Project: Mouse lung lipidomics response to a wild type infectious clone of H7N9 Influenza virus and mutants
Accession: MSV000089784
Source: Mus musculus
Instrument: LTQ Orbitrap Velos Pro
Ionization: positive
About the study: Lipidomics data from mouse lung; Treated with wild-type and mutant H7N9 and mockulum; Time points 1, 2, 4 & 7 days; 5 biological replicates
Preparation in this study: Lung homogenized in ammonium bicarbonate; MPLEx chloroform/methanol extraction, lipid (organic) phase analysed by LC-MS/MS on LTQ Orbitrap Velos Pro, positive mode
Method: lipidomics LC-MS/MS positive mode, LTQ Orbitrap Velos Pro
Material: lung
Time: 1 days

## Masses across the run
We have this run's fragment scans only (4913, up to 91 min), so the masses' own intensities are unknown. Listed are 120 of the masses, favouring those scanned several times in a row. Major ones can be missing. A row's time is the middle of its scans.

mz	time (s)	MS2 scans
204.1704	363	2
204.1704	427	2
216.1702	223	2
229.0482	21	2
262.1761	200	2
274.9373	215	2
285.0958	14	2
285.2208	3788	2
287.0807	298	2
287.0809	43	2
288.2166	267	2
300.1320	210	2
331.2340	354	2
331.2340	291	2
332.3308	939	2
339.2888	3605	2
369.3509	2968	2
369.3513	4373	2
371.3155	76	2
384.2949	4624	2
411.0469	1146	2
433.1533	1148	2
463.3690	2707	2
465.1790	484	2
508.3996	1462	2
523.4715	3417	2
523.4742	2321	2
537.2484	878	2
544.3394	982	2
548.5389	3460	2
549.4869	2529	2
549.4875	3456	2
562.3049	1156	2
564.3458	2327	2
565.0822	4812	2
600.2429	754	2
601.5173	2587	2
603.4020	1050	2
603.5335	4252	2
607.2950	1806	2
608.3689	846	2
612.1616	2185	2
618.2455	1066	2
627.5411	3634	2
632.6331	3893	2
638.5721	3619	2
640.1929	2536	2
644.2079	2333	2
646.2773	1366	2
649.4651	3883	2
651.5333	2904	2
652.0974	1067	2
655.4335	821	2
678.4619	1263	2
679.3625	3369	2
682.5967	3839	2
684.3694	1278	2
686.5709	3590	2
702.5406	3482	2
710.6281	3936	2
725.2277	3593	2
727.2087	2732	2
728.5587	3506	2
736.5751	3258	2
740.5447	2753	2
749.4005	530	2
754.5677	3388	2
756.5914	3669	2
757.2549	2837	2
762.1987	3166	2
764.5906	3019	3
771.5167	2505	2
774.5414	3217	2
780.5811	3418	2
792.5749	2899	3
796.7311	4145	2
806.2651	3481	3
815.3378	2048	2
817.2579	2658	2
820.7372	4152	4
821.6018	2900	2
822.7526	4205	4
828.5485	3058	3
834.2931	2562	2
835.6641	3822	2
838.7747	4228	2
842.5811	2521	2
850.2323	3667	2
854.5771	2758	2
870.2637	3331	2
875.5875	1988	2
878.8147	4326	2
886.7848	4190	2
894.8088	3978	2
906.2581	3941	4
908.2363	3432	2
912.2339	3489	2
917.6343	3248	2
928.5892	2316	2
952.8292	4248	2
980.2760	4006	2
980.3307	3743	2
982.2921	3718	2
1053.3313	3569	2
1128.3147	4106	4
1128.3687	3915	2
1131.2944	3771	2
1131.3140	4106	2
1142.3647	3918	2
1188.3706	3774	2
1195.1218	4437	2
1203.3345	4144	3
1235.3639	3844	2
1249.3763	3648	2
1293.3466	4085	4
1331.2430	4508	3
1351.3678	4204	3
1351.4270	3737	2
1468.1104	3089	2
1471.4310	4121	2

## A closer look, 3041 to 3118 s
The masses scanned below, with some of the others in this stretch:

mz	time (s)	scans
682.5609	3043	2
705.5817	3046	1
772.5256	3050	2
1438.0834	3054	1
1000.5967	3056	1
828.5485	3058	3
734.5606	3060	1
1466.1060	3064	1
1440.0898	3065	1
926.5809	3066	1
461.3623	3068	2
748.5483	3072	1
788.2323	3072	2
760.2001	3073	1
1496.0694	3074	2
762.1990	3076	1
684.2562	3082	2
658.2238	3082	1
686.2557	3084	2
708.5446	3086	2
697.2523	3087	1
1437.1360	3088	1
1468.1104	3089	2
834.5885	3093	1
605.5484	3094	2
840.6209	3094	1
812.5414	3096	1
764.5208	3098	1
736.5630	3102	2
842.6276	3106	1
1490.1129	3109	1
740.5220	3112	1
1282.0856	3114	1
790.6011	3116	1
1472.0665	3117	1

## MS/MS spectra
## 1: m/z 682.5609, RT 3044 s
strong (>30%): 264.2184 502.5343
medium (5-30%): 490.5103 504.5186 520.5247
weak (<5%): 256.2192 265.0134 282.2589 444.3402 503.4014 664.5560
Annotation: Composition C40H76NO7+; not identified further. A better scan would help confirm this.

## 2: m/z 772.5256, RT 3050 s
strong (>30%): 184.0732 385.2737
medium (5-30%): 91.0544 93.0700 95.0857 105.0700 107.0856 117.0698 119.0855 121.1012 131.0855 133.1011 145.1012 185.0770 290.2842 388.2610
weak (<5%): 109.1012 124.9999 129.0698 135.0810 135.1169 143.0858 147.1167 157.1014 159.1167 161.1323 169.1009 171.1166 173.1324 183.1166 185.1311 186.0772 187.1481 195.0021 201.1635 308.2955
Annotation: Composition C45H75NO7P+; not identified further. Likely class: Glycerophospholipids.
Fragment ions:
388.2610: C20H39NO4P+
385.2737: C25H37O3+
290.2842: C20H36N+
184.0732: C5H15NO4P+
147.1167: C11H15+
145.1012: C11H13+
133.1011: C10H13+
131.0855: C10H11+
121.1012: C9H13+
119.0855: C9H11+
117.0698: C9H9+
109.1012: C8H13+
107.0856: C8H11+
105.0700: C8H9+
95.0857: C7H11+
93.0700: C7H9+
91.0544: C7H7+

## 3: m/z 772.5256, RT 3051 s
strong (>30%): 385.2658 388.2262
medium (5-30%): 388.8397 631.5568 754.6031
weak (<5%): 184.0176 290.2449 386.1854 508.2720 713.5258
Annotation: Tentatively the lipid PE 40:7 (C45H76NO8P, [M+H-H2O]+). A better scan would help confirm this.

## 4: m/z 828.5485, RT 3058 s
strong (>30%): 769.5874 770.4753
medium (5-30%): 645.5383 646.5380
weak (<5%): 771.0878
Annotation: Composition C46H80NNaO8P+; not identified further. Likely class: Glycerophospholipids. A better scan would help confirm this.
Fragment ions:
770.4753: C42H70NNaO8P+ loss of C4H10
645.5383: C41H74O3P+

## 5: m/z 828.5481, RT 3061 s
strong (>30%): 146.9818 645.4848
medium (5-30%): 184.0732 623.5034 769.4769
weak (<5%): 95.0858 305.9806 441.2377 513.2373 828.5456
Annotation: C46H80NNaO8P+; most likely C46H80NO8P as [M+Na]+. No structure assigned.
Fragment ions:
828.5456: C46H80NNaO8P+ precursor
769.4769: C43H71NaO8P+ loss of C3H9N
513.2373: C27H39NaO6P+
146.9818: C2H5NaO4P+

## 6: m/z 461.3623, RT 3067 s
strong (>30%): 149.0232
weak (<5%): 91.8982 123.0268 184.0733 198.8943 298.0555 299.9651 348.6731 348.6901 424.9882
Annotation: Tentative composition C29H49O4+.
Fragment ions:
149.0232: C8H5O3+
Ranked candidates for C29H48O4 [M+H]+:
1-O-decyl 2-O-undecyl benzene-1,2-dicarboxylate, CCCCCCCCCCCOC(=O)c1ccccc1C(=O)OCCCCCCCCCC 0.16
1-O-decyl 2-O-(9-methyldecyl) benzene-1,2-dicarboxylate, CCCCCCCCCCOC(=O)c1ccccc1C(=O)OCCCCCCCCC(C)C 0.06
1-O-hexadecyl 2-O-(3-methylbutyl) benzene-1,2-dicarboxylate, CCCCCCCCCCCCCCCCOC(=O)c1ccccc1C(=O)OCCC(C)C 0.04
CCCCCCCCCCCCCCOC(=O)c1ccccc1C(=O)OC(C)CCC(C)C 0.04
2-O-(8-methylnonyl) 1-O-undecyl benzene-1,2-dicarboxylate, CCCCCCCCCCCOC(=O)c1ccccc1C(=O)OCCCCCCCC(C)C 0.04
none of these 0.66

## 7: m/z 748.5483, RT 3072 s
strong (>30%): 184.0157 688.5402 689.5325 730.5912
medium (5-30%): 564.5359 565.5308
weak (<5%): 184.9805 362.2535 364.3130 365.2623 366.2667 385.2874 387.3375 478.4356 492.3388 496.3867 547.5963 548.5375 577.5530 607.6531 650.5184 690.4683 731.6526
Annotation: Tentatively the lipid PS O-34:1 (C40H78NO9P, [M+H]+). A better scan would help confirm this.
Fragment ions:
564.5359: C36H70NO3+
184.0157: C7H7NO3P+

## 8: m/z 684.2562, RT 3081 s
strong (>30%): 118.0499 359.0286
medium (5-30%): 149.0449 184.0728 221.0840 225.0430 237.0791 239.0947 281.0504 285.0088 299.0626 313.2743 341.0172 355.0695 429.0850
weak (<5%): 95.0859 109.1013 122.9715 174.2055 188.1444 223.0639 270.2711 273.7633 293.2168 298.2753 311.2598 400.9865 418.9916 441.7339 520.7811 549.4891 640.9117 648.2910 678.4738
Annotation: Reads as siloxane background ion.

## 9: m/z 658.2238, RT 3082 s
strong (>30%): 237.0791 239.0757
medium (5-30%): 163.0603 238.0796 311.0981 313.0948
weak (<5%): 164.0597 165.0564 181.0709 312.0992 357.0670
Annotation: Formula candidates: C31H36N3O13+, score 0.09. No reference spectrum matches.

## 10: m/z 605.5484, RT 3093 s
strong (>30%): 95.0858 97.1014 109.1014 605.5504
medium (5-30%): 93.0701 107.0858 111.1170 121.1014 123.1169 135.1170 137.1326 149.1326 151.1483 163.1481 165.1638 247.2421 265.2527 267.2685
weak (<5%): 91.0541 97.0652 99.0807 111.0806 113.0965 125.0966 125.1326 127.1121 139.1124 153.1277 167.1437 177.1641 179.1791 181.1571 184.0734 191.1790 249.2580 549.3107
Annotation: C39H73O4+; most likely C39H74O5 as [M+H-H2O]+. No structure assigned. Likely class: Glycerolipids.
Fragment ions:
605.5504: C39H73O4+ precursor
267.2685: C18H35O+
265.2527: C18H33O+
249.2580: C18H33+
247.2421: C18H31+
165.1638: C12H21+
163.1481: C12H19+
153.1277: C10H17O+
151.1483: C11H19+
149.1326: C11H17+
137.1326: C10H17+
135.1170: C10H15+
125.1326: C9H17+
123.1169: C9H15+
121.1014: C9H13+
111.1170: C8H15+
109.1014: C8H13+
107.0858: C8H11+
97.1014: C7H13+
95.0858: C7H11+
93.0701: C7H9+

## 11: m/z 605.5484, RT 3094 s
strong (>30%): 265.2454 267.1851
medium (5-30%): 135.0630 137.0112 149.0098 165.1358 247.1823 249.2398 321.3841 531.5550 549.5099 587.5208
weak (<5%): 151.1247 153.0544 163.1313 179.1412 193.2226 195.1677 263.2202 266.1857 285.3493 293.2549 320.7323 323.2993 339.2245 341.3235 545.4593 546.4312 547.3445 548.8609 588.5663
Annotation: Composition C39H73O4+; not identified further. A better scan would help confirm this.

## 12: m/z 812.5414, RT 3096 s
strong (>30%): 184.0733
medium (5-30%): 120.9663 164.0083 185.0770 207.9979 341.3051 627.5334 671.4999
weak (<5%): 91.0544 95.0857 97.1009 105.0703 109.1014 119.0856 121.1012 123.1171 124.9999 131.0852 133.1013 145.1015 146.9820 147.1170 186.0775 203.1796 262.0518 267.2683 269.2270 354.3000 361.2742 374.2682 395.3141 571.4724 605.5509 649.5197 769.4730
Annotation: C44H79NO10P+; most likely C44H78NO10P as [M+H]+. No structure assigned. Likely class: Glycerophospholipids.
Fragment ions:
671.4999: C38H72O7P+
627.5334: C41H71O4+
341.3051: C21H41O3+
184.0733: C5H15NO4P+

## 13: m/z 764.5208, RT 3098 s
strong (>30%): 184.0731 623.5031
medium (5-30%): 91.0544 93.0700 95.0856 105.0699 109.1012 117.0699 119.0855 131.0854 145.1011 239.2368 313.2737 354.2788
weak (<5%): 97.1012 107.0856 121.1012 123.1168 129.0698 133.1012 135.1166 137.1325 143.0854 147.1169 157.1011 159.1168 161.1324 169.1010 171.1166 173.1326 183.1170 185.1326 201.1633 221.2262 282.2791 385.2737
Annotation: Composition C43H75NO8P+; not identified further. Likely class: Glycerophospholipids.
Fragment ions:
623.5031: C41H67O4+
354.2788: C24H36NO+
313.2737: C19H37O3+
239.2368: C16H31O+
184.0731: C5H15NO4P+
145.1011: C11H13+
133.1012: C10H13+
131.0854: C10H11+
119.0855: C9H11+
117.0699: C9H9+
109.1012: C8H13+
105.0699: C8H9+
95.0856: C7H11+
93.0700: C7H9+
91.0544: C7H7+

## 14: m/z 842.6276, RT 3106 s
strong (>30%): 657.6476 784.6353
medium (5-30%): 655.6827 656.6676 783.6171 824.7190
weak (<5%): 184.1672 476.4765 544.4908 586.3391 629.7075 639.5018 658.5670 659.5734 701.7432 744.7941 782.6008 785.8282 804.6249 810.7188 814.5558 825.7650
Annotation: Tentatively the lipid PS 41:1 (C47H90NO10P, [M+H-H2O]+). A better scan would help confirm this.
Fragment ions:
783.6171: C45H86NO7P+•
656.6676: C45H86NO+

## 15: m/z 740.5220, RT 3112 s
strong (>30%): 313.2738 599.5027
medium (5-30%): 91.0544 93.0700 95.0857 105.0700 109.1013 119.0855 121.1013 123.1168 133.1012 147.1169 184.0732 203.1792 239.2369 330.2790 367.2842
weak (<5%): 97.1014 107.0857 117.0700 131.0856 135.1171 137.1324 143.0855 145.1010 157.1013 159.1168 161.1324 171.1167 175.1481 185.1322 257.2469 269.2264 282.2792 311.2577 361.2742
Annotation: Composition C41H75NO8P+; not identified further.
Fragment ions:
599.5027: C39H67O4+
367.2842: C22H39O4+
330.2790: C22H36NO+
313.2738: C19H37O3+
269.2264: C20H29+
239.2369: C16H31O+
203.1792: C15H23+
184.0732: C5H15NO4P+
147.1169: C11H15+
133.1012: C10H13+
131.0856: C10H11+
123.1168: C9H15+
121.1013: C9H13+
119.0855: C9H11+
117.0700: C9H9+
109.1013: C8H13+
107.0857: C8H11+
105.0700: C8H9+
97.1014: C7H13+
95.0857: C7H11+
93.0700: C7H9+
91.0544: C7H7+

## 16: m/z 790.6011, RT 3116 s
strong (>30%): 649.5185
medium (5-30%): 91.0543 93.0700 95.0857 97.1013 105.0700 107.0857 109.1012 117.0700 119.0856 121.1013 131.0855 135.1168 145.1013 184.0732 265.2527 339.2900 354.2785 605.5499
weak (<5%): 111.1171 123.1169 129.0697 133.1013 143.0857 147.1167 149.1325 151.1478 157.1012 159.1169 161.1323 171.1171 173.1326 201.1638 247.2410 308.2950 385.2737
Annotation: Fragments with one fitting formula: 145.1013 C11H13+, 135.1168 C10H15+, 131.0855 C10H11+, 121.1013 C9H13+, 119.0856 C9H11+, 117.0700 C9H9+, 109.1012 C8H13+, 107.0857 C8H11+, 105.0700 C8H9+, 97.1013 C7H13+, 95.0857 C7H11+, 93.0700 C7H9+, 91.0543 C7H7+. Formula: undetermined. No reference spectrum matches.

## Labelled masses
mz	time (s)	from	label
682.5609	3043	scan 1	probably C40H76NO7+
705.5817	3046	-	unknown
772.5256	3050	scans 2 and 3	tentatively PE 40:7, C45H76NO8P [M+H-H2O]+
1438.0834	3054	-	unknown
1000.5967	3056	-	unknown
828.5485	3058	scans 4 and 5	probably C46H80NO8P [M+Na]+
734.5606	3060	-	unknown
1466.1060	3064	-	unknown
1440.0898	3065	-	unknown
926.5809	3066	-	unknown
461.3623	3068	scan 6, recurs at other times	tentatively C29H49O4+ (perhaps background, or a peak's tail)
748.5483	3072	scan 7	tentatively PS O-34:1, C40H78NO9P [M+H]+
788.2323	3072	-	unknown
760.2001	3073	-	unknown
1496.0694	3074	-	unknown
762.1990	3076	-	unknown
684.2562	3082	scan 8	probably a siloxane background ion
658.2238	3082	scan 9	unknown
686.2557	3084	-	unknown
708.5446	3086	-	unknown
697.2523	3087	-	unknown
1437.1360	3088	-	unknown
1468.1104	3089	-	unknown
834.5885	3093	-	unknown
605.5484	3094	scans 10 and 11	probably C39H74O5 [M+H-H2O]+
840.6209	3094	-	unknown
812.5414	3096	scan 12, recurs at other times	probably C44H78NO10P [M+H]+ (perhaps background, or a peak's tail)
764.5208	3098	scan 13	C43H75NO8P+
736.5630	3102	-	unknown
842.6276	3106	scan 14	tentatively PS 41:1, C47H90NO10P [M+H-H2O]+
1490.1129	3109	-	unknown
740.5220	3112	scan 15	C41H75NO8P+
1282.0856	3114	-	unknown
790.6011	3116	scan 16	unknown
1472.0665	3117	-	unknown